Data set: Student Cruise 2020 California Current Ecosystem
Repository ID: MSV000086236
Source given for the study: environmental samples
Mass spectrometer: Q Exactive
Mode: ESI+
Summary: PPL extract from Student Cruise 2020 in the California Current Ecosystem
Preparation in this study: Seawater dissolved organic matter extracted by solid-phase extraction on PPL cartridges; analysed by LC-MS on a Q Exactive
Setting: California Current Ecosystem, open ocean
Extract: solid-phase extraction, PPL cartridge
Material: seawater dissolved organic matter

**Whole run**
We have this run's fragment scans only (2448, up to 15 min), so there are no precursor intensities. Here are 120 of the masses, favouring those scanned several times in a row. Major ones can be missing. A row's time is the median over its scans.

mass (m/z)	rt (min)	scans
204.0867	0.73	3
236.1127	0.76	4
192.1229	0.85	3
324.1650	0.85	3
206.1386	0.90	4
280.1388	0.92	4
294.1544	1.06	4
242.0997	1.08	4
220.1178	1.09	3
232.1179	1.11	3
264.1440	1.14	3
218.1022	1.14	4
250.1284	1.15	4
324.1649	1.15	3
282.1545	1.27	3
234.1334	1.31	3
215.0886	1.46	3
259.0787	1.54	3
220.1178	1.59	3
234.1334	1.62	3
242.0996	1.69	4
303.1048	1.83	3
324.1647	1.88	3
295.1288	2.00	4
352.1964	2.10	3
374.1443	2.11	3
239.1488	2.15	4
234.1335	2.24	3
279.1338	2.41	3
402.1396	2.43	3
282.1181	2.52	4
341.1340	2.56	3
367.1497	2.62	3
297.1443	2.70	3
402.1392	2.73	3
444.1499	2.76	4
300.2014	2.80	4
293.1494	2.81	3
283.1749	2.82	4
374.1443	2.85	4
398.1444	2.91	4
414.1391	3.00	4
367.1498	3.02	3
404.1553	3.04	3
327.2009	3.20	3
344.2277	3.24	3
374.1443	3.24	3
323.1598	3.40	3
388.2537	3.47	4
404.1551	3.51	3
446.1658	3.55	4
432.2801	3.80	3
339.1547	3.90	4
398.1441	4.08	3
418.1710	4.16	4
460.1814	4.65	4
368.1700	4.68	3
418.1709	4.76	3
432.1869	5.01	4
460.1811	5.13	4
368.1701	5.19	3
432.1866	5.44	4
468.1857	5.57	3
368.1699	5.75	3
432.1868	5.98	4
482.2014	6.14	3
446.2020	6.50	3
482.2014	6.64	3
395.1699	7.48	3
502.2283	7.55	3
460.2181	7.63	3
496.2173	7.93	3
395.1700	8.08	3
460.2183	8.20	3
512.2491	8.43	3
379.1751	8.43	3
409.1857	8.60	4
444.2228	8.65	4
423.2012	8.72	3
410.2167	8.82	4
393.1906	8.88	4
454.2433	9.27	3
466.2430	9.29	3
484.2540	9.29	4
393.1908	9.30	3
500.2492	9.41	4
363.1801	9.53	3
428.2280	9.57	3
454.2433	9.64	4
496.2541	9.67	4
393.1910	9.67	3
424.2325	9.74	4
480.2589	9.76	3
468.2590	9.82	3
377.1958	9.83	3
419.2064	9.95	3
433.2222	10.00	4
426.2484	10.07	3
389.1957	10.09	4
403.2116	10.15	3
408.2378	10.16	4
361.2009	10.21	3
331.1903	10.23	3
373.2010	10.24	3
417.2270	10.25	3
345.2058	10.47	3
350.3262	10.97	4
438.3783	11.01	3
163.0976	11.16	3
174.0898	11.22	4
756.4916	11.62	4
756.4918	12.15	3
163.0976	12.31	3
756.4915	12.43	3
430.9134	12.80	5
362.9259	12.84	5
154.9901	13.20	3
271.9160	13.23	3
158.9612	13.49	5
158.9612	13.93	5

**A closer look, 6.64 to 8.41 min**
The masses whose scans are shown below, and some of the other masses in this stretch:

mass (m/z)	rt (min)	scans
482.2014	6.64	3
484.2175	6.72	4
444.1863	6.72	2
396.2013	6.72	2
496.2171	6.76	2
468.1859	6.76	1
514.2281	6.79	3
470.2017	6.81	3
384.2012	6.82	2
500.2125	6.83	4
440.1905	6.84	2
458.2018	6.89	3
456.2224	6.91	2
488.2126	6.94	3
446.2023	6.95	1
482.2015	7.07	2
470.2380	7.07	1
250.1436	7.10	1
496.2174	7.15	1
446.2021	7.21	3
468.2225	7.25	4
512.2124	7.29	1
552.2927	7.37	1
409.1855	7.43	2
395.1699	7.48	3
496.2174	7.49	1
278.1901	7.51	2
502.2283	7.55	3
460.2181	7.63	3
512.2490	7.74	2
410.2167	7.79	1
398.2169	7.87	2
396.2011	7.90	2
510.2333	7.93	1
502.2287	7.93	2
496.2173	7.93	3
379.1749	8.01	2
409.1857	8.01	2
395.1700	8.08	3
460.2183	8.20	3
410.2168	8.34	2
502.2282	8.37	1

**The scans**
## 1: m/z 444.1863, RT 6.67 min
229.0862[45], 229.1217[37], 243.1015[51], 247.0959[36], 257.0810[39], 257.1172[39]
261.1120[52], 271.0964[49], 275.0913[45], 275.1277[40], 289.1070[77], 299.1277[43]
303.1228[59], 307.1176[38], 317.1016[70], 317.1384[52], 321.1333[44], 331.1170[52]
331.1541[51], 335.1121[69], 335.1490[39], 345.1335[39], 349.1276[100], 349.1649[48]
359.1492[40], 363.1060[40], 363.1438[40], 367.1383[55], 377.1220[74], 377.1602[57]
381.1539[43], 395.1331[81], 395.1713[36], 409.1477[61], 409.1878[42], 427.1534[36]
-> Likely formula C20H26O10 ([M+NH4]+, ion C20H30NO10+).

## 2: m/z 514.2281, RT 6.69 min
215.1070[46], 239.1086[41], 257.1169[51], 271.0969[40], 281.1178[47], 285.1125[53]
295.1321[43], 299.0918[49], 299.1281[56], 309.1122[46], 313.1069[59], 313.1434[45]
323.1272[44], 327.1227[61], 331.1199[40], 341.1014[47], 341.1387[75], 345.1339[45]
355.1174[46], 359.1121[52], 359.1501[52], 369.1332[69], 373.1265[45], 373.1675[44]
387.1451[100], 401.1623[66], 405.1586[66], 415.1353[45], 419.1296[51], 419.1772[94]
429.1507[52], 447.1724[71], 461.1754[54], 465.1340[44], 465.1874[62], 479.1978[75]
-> The ion is C24H36NO11+. A better scan would help confirm this.

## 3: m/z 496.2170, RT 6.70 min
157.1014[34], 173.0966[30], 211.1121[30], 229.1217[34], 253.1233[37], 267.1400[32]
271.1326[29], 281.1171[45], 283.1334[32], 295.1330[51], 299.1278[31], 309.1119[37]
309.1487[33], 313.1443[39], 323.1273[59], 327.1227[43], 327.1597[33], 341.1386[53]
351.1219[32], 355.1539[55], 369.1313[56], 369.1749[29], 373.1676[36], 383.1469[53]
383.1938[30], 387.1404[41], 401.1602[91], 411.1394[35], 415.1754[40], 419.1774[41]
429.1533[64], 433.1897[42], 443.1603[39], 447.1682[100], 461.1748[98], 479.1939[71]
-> The ion is C24H34NO10+.

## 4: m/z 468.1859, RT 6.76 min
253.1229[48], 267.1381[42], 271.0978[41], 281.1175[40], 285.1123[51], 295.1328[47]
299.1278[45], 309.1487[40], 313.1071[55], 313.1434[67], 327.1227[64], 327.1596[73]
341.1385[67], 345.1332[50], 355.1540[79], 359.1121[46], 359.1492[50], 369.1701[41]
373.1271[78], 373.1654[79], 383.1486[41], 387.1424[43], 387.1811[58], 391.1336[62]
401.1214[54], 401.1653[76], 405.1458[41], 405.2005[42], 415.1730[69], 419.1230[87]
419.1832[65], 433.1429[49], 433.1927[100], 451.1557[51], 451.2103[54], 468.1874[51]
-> Likely formula C22H26O10 ([M+NH4]+, ion C22H30NO10+).

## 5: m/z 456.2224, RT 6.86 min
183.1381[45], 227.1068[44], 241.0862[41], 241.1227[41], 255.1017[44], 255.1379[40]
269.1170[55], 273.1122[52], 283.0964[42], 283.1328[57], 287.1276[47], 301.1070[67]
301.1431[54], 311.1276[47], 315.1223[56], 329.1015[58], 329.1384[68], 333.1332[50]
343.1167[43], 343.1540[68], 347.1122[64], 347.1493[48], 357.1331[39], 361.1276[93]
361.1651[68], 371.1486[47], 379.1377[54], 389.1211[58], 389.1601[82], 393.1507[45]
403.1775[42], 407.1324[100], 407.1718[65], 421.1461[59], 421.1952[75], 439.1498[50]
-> Likely formula C22H30O9 ([M+NH4]+, ion C22H34NO9+).

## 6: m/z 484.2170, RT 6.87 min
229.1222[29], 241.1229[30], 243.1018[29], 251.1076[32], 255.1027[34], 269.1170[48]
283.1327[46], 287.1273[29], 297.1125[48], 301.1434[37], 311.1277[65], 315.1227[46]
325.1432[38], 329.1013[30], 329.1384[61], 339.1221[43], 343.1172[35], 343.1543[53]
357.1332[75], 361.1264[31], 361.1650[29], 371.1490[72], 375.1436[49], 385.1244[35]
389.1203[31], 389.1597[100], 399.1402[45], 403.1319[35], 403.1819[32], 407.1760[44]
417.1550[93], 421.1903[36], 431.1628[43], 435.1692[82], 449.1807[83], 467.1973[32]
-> Likely formula C23H30O10 ([M+NH4]+, ion C23H34NO10+).

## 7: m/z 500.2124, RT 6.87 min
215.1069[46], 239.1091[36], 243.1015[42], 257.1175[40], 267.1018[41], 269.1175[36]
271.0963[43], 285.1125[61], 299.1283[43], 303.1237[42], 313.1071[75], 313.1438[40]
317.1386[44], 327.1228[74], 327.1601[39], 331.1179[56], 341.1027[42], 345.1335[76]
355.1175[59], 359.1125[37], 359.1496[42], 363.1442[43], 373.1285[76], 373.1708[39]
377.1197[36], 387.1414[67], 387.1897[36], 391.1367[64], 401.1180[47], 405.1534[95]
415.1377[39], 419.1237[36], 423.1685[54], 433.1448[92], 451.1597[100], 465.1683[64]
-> The ion is C23H34NO11+.

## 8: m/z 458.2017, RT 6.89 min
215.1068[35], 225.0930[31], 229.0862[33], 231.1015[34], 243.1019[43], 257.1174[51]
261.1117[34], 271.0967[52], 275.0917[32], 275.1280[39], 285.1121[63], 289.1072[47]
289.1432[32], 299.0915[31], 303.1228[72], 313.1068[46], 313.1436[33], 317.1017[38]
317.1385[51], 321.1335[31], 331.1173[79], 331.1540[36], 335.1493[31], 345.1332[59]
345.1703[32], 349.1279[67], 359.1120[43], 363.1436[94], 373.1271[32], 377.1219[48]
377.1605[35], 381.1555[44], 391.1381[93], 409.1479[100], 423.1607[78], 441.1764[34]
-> Likely formula C21H28O10 ([M+NH4]+, ion C21H32NO10+).

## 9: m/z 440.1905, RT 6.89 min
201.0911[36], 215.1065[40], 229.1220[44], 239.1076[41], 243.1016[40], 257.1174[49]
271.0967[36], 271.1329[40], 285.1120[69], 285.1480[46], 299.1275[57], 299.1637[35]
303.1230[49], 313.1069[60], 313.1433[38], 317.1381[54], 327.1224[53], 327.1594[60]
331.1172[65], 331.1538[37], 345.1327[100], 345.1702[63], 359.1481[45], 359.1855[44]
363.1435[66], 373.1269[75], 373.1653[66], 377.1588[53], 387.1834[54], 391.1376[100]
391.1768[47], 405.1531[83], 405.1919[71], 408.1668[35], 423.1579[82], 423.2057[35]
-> The ion is C21H30NO9+.

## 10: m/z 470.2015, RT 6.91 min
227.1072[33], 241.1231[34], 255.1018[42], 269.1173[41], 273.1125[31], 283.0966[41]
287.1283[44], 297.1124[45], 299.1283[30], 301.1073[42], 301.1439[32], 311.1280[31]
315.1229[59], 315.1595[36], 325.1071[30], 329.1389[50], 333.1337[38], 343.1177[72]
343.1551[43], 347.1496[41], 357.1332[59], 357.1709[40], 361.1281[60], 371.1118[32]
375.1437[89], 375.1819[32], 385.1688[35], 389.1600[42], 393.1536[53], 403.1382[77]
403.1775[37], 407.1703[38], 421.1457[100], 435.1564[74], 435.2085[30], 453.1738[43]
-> Likely formula C22H28O10 ([M+NH4]+, ion C22H32NO10+).
Peak assignments:
  407.1703: C21H27O8+ (CH5NO2 lost)
  389.1600: C21H25O7+
  375.1819: C21H27O6+ (CH5NO4 lost)
  375.1437: C20H23O7+
  361.1281: C19H21O7+
  357.1709: C21H25O5+
  357.1332: C20H21O6+
  347.1496: C19H23O6+ (C3H9NO4 lost)
  343.1551: C20H23O5+
  343.1177: C19H19O6+
  333.1337: C18H21O6+ (C4H11NO4 lost)
  329.1389: C19H21O5+
  325.1071: C19H17O5+
  315.1595: C19H23O4+ (C3H9NO6 lost)
  311.1280: C19H19O4+
  301.1439: C18H21O4+ (C4H11NO6 lost)
  287.1283: C17H19O4+ (C5H13NO6 lost)
  273.1125: C16H17O4+ (C6H15NO6 lost)
  255.1018: C16H15O3+
  241.1231: C16H17O2+
  227.1072: C15H15O2+

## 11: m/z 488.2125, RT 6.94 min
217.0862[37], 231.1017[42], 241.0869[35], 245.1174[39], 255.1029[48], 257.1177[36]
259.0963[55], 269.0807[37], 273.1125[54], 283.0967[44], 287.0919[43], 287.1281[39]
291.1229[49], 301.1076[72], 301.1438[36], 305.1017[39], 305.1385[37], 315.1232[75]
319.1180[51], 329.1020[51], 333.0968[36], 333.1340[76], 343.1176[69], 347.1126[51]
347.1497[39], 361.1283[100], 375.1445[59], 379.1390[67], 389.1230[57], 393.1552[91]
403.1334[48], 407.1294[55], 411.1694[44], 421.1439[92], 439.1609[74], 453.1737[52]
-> Likely formula C22H30O11 ([M+NH4]+, ion C22H34NO11+).
Peak assignments:
  439.1609: C21H27O10+
  393.1552: C20H25O8+
  389.1230: C20H21O8+
  379.1390: C19H23O8+
  375.1445: C20H23O7+
  361.1283: C19H21O7+
  347.1497: C19H23O6+
  343.1176: C19H19O6+
  305.1385: C17H21O5+ (C5H13NO6 lost)
  291.1229: C16H19O5+ (C6H15NO6 lost)
  259.0963: C15H15O4+
  257.1177: C16H17O3+
  255.1029: C16H15O3+
  245.1174: C15H17O3+
  241.0869: C15H13O3+
  231.1017: C14H15O3+
  217.0862: C13H13O3+

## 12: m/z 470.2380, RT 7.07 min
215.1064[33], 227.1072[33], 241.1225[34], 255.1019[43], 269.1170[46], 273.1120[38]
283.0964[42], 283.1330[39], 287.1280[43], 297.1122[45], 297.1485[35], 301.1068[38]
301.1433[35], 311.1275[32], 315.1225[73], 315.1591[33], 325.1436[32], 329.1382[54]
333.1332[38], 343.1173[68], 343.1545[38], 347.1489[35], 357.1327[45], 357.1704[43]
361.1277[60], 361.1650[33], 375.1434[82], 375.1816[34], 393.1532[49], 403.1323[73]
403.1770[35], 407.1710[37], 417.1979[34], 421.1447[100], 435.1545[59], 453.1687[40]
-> Likely formula C23H32O9 ([M+NH4]+, ion C23H36NO9+). Some main peaks are unassigned, so the spectrum may be mixed.

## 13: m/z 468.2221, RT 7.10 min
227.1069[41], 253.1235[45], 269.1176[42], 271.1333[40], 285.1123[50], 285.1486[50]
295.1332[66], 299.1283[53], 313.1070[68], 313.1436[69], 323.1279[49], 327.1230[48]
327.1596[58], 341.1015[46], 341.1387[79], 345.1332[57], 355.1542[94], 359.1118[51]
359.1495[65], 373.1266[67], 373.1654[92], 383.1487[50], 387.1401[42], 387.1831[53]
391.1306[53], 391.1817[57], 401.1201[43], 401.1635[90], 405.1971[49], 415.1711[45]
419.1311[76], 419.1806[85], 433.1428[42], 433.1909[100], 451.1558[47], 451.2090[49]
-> Likely formula C23H30O9 ([M+NH4]+, ion C23H34NO9+).

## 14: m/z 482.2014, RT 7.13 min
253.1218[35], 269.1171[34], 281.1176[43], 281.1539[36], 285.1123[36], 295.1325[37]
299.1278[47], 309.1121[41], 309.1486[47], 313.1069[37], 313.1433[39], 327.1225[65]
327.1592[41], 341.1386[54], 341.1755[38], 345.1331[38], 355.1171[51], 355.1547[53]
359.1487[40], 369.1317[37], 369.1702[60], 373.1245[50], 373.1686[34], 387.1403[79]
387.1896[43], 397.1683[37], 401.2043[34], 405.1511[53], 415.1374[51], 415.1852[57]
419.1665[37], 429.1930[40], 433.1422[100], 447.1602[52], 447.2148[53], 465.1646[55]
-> The ion is C23H32NO10+.

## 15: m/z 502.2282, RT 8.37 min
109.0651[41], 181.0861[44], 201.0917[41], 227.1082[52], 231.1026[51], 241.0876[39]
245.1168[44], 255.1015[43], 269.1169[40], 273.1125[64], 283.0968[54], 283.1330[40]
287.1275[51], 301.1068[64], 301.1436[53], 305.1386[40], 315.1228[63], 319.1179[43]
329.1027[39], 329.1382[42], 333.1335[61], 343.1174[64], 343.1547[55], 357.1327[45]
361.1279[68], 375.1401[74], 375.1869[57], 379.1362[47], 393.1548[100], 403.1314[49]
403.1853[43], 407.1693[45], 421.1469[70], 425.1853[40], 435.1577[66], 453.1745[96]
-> Likely calcium adduct ion: CaC18H39N4O8Na+.

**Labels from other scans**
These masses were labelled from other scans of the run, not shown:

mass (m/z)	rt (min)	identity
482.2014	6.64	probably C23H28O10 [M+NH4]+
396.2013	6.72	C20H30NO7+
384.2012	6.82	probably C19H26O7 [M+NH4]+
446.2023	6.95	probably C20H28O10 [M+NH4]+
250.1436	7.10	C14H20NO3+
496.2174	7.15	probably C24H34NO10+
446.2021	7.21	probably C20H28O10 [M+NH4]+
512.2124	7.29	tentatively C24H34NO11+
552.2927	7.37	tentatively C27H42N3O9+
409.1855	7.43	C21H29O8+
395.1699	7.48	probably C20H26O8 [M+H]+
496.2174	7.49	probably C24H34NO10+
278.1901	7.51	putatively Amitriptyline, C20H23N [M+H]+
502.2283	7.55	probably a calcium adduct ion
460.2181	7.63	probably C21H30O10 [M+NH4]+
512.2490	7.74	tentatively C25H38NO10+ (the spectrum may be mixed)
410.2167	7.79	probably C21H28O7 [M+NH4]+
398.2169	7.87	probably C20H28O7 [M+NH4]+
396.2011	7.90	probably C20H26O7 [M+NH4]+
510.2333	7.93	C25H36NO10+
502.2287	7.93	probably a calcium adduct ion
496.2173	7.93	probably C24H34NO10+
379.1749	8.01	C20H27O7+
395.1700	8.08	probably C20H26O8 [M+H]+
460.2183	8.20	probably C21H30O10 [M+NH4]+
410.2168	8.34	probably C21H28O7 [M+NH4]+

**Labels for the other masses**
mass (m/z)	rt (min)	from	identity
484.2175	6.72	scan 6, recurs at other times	probably C23H30O10 [M+NH4]+ (perhaps background, or a peak's tail)
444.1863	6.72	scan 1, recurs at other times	probably C20H26O10 [M+NH4]+ (perhaps background, or a peak's tail)
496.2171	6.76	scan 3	probably C24H34NO10+
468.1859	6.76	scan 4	probably C22H26O10 [M+NH4]+
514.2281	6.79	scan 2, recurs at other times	probably C24H36NO11+ (perhaps background, or a peak's tail)
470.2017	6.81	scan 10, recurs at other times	probably C22H28O10 [M+NH4]+ (perhaps background, or a peak's tail)
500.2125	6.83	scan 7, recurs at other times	probably C23H34NO11+ (perhaps background, or a peak's tail)
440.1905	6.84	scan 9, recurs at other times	probably C21H30NO9+ (perhaps background, or a peak's tail)
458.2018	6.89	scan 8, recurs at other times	probably C21H28O10 [M+NH4]+ (perhaps background, or a peak's tail)
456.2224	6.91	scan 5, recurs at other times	probably C22H30O9 [M+NH4]+ (perhaps background, or a peak's tail)
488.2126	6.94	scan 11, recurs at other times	probably C22H30O11 [M+NH4]+ (perhaps background, or a peak's tail)
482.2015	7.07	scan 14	probably C23H32NO10+
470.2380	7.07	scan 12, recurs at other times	probably C23H32O9 [M+NH4]+ (the spectrum may be mixed) (perhaps background, or a peak's tail)
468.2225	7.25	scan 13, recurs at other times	probably C23H30O9 [M+NH4]+ (perhaps background, or a peak's tail)
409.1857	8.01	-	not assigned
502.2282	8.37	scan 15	probably a calcium adduct ion